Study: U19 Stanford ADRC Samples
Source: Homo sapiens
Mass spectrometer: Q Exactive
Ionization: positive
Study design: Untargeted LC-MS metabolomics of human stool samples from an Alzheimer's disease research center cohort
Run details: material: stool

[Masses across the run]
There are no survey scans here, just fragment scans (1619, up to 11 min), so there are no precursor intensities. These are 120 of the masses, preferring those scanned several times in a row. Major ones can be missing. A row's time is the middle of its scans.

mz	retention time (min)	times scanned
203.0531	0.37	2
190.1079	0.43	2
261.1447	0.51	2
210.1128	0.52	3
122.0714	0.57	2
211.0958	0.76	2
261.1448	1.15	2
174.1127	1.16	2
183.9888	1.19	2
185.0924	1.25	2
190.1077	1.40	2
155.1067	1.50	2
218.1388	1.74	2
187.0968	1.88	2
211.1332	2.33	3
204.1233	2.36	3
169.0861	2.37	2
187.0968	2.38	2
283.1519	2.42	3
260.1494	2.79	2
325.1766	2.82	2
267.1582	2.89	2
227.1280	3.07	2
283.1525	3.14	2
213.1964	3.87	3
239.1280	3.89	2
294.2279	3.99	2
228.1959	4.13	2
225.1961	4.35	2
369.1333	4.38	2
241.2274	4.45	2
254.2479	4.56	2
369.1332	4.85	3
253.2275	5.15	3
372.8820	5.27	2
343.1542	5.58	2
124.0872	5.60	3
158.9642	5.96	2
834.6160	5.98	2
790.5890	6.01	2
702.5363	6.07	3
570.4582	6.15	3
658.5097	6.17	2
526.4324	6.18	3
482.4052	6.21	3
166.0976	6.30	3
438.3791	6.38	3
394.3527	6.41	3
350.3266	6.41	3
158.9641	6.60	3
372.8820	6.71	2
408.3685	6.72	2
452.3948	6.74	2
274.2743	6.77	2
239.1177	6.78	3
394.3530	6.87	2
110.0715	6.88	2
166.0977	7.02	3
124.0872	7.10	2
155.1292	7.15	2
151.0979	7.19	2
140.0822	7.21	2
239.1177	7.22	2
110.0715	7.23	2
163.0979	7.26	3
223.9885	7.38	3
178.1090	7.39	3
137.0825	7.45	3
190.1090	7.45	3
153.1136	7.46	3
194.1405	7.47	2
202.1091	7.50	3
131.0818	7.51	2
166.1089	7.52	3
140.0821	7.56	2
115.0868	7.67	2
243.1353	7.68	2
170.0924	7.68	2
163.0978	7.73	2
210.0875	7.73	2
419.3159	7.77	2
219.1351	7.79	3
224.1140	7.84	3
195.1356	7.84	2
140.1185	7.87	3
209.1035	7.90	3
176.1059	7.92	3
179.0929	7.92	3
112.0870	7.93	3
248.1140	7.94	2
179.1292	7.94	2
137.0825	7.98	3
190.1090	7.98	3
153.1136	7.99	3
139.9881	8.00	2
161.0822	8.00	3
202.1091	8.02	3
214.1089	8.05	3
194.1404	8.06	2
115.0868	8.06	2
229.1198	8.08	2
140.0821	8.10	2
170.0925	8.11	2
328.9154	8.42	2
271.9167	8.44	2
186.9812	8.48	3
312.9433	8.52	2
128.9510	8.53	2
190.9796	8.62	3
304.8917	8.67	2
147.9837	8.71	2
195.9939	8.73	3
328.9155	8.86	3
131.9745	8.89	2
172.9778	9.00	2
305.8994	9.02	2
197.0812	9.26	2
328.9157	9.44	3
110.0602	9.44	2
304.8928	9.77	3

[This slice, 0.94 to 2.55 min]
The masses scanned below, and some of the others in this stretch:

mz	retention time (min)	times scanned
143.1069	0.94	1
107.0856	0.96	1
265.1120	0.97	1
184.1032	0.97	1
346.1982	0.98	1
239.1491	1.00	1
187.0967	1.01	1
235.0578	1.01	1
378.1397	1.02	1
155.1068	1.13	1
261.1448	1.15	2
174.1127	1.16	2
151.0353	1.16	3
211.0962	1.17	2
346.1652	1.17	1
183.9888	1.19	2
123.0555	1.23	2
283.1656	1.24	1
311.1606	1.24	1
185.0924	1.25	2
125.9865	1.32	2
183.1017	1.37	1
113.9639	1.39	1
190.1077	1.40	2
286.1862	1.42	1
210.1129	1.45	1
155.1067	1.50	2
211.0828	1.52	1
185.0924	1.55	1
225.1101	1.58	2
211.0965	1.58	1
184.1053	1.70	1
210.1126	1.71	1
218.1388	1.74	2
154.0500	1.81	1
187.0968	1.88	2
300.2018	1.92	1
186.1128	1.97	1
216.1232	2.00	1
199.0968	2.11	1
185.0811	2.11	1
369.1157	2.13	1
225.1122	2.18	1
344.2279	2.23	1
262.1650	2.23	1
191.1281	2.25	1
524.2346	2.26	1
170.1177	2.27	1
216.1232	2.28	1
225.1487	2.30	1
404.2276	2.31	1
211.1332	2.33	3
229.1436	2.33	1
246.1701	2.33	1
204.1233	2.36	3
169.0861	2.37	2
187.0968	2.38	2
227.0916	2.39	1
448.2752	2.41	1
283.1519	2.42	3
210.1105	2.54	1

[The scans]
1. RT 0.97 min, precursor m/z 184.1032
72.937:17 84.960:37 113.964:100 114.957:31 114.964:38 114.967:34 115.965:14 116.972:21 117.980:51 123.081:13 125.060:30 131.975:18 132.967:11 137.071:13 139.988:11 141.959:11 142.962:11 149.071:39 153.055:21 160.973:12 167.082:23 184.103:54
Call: No formula scored well. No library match.

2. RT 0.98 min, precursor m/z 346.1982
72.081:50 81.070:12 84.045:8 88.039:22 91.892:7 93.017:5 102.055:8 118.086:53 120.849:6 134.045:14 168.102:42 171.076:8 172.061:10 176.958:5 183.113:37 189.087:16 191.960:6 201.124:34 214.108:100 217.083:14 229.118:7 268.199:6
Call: Ion C15H28N3O6+, likely [M+H]+ of C15H27N3O6; structure open. This scan alone may not settle the call. Confidence 0.82.
Peak assignments:
72.081: C4H10N+
81.070: C6H9+
84.045: C4H6NO+
88.039: C3H6NO2+
102.055: C4H8NO2+
118.086: C5H12NO2+
134.045: C4H8NO4+
168.102: C9H14NO2+
171.076: C7H11N2O3+
172.061: C7H10NO4+
183.113: C9H15N2O2+
189.087: C7H13N2O4+
201.124: C9H17N2O3+
214.108: C10H16NO4+
217.083: C8H13N2O5+
229.118: C10H17N2O4+
Possible structures for C15H27N3O6 [M+H]+ (probability):
33% Glu-Val-Val, CC(C)C(NC(=O)C(NC(=O)C(N)CCC(=O)O)C(C)C)C(=O)O
67% not listed

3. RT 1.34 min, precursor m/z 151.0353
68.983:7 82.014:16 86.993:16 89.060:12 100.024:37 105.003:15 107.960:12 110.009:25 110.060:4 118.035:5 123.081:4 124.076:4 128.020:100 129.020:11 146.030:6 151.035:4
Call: Probably not a sample metabolite as such: magnesium adduct ion, MgC5H7N2O2+. Confidence 0.79.

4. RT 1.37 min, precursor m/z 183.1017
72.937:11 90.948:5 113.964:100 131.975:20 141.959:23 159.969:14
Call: Reads as inorganic or metal-containing ion. Confidence 0.80.

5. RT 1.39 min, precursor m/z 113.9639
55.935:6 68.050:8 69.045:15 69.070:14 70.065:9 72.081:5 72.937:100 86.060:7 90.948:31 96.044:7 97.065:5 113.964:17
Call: Probably not a sample metabolite as such: iron adduct ion, FeC2H4NO+. Confidence 0.97.

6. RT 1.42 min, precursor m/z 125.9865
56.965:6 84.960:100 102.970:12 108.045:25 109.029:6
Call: Probably not a sample metabolite as such: calcium adduct ion, CaC3H4NO2+. Confidence 0.65.

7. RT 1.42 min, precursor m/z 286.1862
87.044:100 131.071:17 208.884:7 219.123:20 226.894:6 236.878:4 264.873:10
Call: Best ion formula, uncertain: C11H28NO7+. Confidence 0.71.
Peak assignments:
87.044: C4H7O2+
131.071: C6H11O3+
219.123: C10H19O5+
Possible structures for C11H24O7 [M+NH4]+ (probability):
15% COC(O)COCCOCCOCCOCCO
85% not listed

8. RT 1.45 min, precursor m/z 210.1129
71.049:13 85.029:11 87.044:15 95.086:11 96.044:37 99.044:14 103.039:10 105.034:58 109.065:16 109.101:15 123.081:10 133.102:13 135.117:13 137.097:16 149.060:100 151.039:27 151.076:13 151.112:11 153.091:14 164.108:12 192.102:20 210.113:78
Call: [M+H]+ of C11H15NO3; best candidate, uncertain: N,N-bis(2-hydroxyethyl)benzamide, O=C(c1ccccc1)N(CCO)CCO. Confidence 0.65.
Peak assignments:
71.049: C4H7O+
85.029: C4H5O2+
87.044: C4H7O2+
95.086: C7H11+
96.044: C5H6NO+
99.044: C5H7O2+
103.039: C4H7O3+
105.034: C7H5O+
109.065: C7H9O+
109.101: C8H13+
123.081: C8H11O+
133.102: C10H13+
135.117: C10H15+
137.097: C9H13O+
149.060: C9H9O2+
151.039: C8H7O3+
151.076: C9H11O2+
151.112: C10H15O+
153.091: C9H13O2+
164.108: C10H14NO+
192.102: C11H14NO2+
210.113: C11H16NO3+ (precursor)
Possible structures for C11H15NO3 [M+H]+ (probability):
65% N,N-bis(2-hydroxyethyl)benzamide, O=C(c1ccccc1)N(CCO)CCO
4% 1-(1-aminoethoxy)ethyl benzoate, CC(N)OC(C)OC(=O)c1ccccc1
31% not listed

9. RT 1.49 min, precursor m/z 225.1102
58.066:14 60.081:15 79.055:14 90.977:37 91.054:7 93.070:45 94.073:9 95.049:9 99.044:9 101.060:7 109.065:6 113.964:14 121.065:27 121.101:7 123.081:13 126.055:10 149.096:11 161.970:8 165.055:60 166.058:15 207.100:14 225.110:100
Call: Ion C10H18NaO4+, likely [M+Na]+ of C10H18O4; structure open.

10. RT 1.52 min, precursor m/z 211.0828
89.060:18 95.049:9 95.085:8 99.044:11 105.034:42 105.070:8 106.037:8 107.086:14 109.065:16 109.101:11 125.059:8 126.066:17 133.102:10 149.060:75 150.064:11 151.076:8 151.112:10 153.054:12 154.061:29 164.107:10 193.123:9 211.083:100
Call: Ion formula C8H11N4O3+; adduct and structure open. This scan alone may not settle the call.

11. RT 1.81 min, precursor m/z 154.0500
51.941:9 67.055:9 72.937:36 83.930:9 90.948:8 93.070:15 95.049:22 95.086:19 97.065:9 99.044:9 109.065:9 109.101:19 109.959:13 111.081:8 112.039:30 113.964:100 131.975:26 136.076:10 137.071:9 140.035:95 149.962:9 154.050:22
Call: Ion C7H8NO3+, likely [M+H]+ of C7H7NO3; structure open. Much of the strong signal is not assigned to this ion.

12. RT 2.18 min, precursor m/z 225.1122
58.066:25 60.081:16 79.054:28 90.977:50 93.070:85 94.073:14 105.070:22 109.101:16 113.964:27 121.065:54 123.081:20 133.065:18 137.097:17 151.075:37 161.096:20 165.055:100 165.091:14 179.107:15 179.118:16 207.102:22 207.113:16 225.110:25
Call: Ion formula C12H17O4+; adduct and structure open. Confidence 0.98.
Peak assignments:
79.054: C6H7+
93.070: C7H9+
105.070: C8H9+
109.101: C8H13+
121.065: C8H9O+
123.081: C8H11O+
133.065: C9H9O+
137.097: C9H13O+
151.075: C9H11O2+
161.096: C11H13O+
165.055: C9H9O3+
165.091: C10H13O2+
179.107: C11H15O2+
207.102: C12H15O3+
225.110: C12H17O4+ (precursor)

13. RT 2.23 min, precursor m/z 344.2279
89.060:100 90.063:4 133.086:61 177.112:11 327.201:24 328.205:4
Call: Best structure, with high confidence: heptaethylene glycol, OCCOCCOCCOCCOCCOCCOCCO (C14H30O8, [M+NH4]+). Confidence 0.96. Class: Organooxygen compounds.
Peak assignments:
89.060: C4H9O2+
133.086: C6H13O3+
177.112: C8H17O4+
327.201: C14H31O8+
Possible structures for C14H30O8 [M+NH4]+ (probability):
96% heptaethylene glycol, OCCOCCOCCOCCOCCOCCOCCO
4% not listed

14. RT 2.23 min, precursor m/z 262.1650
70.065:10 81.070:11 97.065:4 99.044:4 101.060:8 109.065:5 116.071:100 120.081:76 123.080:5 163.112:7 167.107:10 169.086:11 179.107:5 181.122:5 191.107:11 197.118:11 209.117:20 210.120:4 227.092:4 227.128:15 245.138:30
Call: Ion formula C12H24NO5+; adduct and structure open. Confidence 1.00.
Peak assignments:
81.070: C6H9+
97.065: C6H9O+
99.044: C5H7O2+
101.060: C5H9O2+
109.065: C7H9O+
123.080: C8H11O+
163.112: C11H15O+
167.107: C10H15O2+
169.086: C9H13O3+
179.107: C11H15O2+
181.122: C11H17O2+
191.107: C12H15O2+
197.118: C11H17O3+
209.117: C12H17O3+
227.128: C12H19O4+
245.138: C12H21O5+

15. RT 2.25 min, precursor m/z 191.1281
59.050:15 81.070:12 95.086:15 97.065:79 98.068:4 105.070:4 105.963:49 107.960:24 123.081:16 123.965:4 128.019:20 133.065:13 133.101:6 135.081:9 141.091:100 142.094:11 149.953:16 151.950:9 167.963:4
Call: Ion C9H19O4+, likely [M+H]+ of C9H18O4; structure open. Confidence 0.87.
Peak assignments:
59.050: C3H7O+
81.070: C6H9+
95.086: C7H11+
97.065: C6H9O+
105.070: C8H9+
123.081: C8H11O+
141.091: C8H13O2+
Possible structures for C9H18O4 [M+H]+ (probability):
29% 4,5-dimethoxy-4,6-dimethyloxan-2-ol, COC1C(C)OC(O)CC1(C)OC
3% 4,6-dimethoxy-2,4-dimethyloxan-3-ol, COC1CC(C)(OC)C(O)C(C)O1
68% not listed

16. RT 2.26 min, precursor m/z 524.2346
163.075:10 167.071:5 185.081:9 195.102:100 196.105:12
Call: Ion C22H38NO13+, likely [M+NH4]+ of C22H34O13; structure open. Confidence 0.96.
Peak assignments:
163.075: C10H11O2+
167.071: C9H11O3+
185.081: C9H13O4+
195.102: C11H15O3+

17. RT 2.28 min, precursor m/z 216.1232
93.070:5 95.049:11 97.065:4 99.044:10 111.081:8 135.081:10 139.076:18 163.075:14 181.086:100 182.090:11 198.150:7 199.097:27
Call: Ion formula C10H18NO4+; adduct and structure open. Confidence 1.00.
Peak assignments:
93.070: C7H9+
95.049: C6H7O+
97.065: C6H9O+
99.044: C5H7O2+
111.081: C7H11O+
135.081: C9H11O+
139.076: C8H11O2+
163.075: C10H11O2+
181.086: C10H13O3+
199.097: C10H15O4+

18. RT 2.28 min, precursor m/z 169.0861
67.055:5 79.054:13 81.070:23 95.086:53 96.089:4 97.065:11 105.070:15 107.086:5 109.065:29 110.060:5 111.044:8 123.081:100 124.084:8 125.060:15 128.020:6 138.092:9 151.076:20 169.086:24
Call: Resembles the [M+H]+ spectrum of Terrein (CCCC1CC(=O)C(=O)C1=O, m/z 155.0703); the precursor differs by +CH2. Formula C9H12O3, [M+H]+. Treat the relationship as a lead only.
Peak assignments:
67.055: C5H7+
79.054: C6H7+
81.070: C6H9+
95.086: C7H11+
97.065: C6H9O+
105.070: C8H9+
107.086: C8H11+
109.065: C7H9O+
111.044: C6H7O2+
123.081: C8H11O+
125.060: C7H9O2+
151.076: C9H11O2+
169.086: C9H13O3+ (precursor)

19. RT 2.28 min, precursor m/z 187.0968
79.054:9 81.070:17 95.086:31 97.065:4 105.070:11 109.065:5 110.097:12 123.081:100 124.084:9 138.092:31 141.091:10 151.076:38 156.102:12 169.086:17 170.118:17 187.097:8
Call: Ion C9H15O4+, likely [M+H]+ of C9H14O4; structure open. Confidence 0.93.
Peak assignments:
79.054: C6H7+
81.070: C6H9+
95.086: C7H11+
97.065: C6H9O+
105.070: C8H9+
109.065: C7H9O+
123.081: C8H11O+
141.091: C8H13O2+
151.076: C9H11O2+
169.086: C9H13O3+
187.097: C9H15O4+ (precursor)

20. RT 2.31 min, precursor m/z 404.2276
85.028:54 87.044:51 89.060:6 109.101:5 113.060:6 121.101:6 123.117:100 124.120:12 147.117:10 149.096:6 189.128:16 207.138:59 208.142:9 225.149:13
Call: Ion C19H34NO8+, likely [M+NH4]+ of C19H30O8; structure open. Confidence 0.95. Class: Prenol lipids.
Peak assignments:
85.028: C4H5O2+
87.044: C4H7O2+
89.060: C4H9O2+
109.101: C8H13+
113.060: C6H9O2+
121.101: C9H13+
123.117: C9H15+
147.117: C11H15+
149.096: C10H13O+
189.128: C13H17O+
207.138: C13H19O2+
225.149: C13H21O3+
Possible structures for C19H30O8 [M+NH4]+ (probability):
23% CC(=O)C=C(O)C1=C(C)CC(OC2OC(CO)C(O)C(O)C2O)CC1(C)C
8% CC(=O)C=CC12OC1(C)CC(OC1OC(CO)C(O)C(O)C1O)CC2(C)C
6% Sonchuionoside C, CC(=O)C=CC1=C(C)C(O)C(OC2OC(CO)C(O)C(O)C2O)CC1(C)C
4% Citroside A, CC(=O)C=C=C1C(C)(C)CC(O)CC1(C)OC1OC(CO)C(O)C(O)C1O
59% not listed

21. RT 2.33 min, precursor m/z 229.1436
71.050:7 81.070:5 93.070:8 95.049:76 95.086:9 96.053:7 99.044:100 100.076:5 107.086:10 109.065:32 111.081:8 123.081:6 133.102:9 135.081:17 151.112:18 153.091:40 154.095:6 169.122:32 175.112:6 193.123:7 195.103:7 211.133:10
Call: Ion C12H21O4+, likely [M+H]+ of C12H20O4; structure open. Confidence 0.95.
Peak assignments:
71.050: C4H7O+
81.070: C6H9+
93.070: C7H9+
95.049: C6H7O+
95.086: C7H11+
99.044: C5H7O2+
107.086: C8H11+
109.065: C7H9O+
111.081: C7H11O+
123.081: C8H11O+
133.102: C10H13+
135.081: C9H11O+
151.112: C10H15O+
153.091: C9H13O2+
169.122: C10H17O2+
175.112: C12H15O+
193.123: C12H17O2+
195.103: C11H15O3+
211.133: C12H19O3+

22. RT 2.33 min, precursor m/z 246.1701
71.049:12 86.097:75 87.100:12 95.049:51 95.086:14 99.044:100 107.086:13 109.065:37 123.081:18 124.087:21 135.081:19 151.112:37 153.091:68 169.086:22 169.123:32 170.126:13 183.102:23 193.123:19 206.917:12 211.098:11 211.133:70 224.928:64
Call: Elutes with scan 21, and the two masses fit one molecule, C12H20O4, as [M+H]+ there and [M+NH4]+ here. So this ion is probably C12H24NO4+.
Peak assignments:
71.049: C4H7O+
95.049: C6H7O+
95.086: C7H11+
99.044: C5H7O2+
107.086: C8H11+
109.065: C7H9O+
123.081: C8H11O+
135.081: C9H11O+
151.112: C10H15O+
153.091: C9H13O2+
169.086: C9H13O3+
169.123: C10H17O2+
183.102: C10H15O3+
193.123: C12H17O2+
211.133: C12H19O3+

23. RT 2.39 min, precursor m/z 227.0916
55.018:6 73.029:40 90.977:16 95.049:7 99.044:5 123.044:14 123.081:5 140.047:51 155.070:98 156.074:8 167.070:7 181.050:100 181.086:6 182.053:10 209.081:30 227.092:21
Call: Ion C11H15O5+, likely [M+H]+ of C11H14O5; structure open. Confidence 0.99.
Peak assignments:
55.018: C3H3O+
73.029: C3H5O2+
95.049: C6H7O+
99.044: C5H7O2+
123.044: C7H7O2+
123.081: C8H11O+
140.047: C7H8O3+•
155.070: C8H11O3+
167.070: C9H11O3+
181.050: C9H9O4+
181.086: C10H13O3+
209.081: C11H13O4+
227.092: C11H15O5+ (precursor)
Possible structures for C11H14O5 [M+H]+ (probability):
44% COc1cc(C(=O)CCO)cc(OC)c1O
3% COc1cc(C(=O)CCO)cc(CO)c1O
53% not listed

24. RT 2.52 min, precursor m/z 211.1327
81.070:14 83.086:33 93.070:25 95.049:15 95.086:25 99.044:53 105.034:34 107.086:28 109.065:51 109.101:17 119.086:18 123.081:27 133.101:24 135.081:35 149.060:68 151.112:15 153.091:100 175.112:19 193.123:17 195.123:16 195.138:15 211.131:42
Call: Elutes with scan 21, and together they fit one molecule, C12H20O4, as [M+H]+ there and [M+H-H2O]+ here. That would make the ion C12H19O3+.
Peak assignments:
81.070: C6H9+
83.086: C6H11+
93.070: C7H9+
95.049: C6H7O+
95.086: C7H11+
99.044: C5H7O2+
105.034: C7H5O+
107.086: C8H11+
109.065: C7H9O+
109.101: C8H13+
119.086: C9H11+
123.081: C8H11O+
133.101: C10H13+
135.081: C9H11O+
149.060: C9H9O2+
151.112: C10H15O+
153.091: C9H13O2+
175.112: C12H15O+
193.123: C12H17O2+
211.131: C12H19O3+ (precursor)

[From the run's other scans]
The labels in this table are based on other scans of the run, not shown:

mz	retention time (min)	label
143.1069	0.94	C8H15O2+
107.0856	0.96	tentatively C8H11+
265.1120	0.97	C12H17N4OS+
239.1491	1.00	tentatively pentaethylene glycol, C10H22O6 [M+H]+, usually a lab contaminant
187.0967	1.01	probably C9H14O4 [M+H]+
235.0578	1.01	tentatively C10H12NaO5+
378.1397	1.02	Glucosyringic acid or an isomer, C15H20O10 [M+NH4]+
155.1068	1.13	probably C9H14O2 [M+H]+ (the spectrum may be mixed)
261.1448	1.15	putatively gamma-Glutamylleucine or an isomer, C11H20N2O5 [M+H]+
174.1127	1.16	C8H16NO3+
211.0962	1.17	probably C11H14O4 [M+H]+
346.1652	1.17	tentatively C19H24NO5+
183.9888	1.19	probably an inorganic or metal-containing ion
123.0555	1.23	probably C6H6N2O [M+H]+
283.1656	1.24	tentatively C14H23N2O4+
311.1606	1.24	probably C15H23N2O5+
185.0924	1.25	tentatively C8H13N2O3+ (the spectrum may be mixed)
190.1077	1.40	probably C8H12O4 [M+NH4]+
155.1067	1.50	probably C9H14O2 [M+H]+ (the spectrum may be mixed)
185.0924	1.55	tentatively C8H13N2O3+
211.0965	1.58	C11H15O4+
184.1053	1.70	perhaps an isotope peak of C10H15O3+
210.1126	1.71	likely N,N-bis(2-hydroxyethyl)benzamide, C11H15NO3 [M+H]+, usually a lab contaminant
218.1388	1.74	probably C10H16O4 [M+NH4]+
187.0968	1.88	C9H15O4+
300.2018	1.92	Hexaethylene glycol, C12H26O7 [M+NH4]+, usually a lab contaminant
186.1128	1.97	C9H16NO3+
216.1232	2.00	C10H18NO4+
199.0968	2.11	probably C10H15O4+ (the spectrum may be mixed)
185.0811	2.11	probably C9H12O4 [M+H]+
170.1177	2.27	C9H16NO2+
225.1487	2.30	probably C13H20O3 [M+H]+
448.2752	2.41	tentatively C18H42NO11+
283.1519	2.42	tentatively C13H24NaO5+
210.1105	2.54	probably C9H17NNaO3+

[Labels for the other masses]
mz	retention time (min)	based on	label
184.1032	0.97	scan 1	no label
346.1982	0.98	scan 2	probably C15H27N3O6 [M+H]+
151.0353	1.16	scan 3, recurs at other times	probably a magnesium adduct ion (perhaps background, or a peak's tail)
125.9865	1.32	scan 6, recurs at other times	probably a calcium adduct ion (perhaps background, or a peak's tail)
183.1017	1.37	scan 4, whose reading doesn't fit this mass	no label
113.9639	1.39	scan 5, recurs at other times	probably an iron adduct ion (perhaps background, or a peak's tail)
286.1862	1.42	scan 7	tentatively C11H28NO7+
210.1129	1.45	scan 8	tentatively N,N-bis(2-hydroxyethyl)benzamide, C11H15NO3 [M+H]+, usually a lab contaminant
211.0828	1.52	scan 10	probably C8H11N4O3+
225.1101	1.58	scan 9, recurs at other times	probably C10H18O4 [M+Na]+ (perhaps background, or a peak's tail)
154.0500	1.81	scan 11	probably C7H7NO3 [M+H]+ (the spectrum may be mixed)
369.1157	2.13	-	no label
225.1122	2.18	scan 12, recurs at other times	C12H17O4+ (perhaps background, or a peak's tail)
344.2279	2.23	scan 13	heptaethylene glycol, C14H30O8 [M+NH4]+, usually a lab contaminant
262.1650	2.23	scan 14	C12H24NO5+
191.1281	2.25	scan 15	probably C9H18O4 [M+H]+
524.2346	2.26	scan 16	probably C22H34O13 [M+NH4]+
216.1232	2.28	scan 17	C10H18NO4+
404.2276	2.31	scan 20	probably C19H30O8 [M+NH4]+
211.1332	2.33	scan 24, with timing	probably [M+H-H2O]+ of the molecule that gives 229.1436 (C12H20O4)
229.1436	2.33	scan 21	probably C12H20O4 [M+H]+
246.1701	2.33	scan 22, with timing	probably [M+NH4]+ of the molecule that gives 229.1436 (C12H20O4)
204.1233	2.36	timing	probably [M+NH4]+ of the molecule that gives 187.0968 (C9H14O4)
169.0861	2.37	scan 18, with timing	probably [M+H-H2O]+ of the molecule that gives 187.0968 (C9H14O4)
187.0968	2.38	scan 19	probably C9H14O4 [M+H]+
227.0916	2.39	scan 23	probably C11H14O5 [M+H]+

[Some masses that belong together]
- At 2.33 min, 3 masses probably come from one molecule, C12H20O4: 229.1436 [M+H]+, 246.1701 [M+NH4]+ and 211.1332 [M+H-H2O]+.
- At 2.38 min, 3 masses probably come from one molecule, C9H14O4: 187.0968 [M+H]+, 204.1233 [M+NH4]+ and 169.0861 [M+H-H2O]+.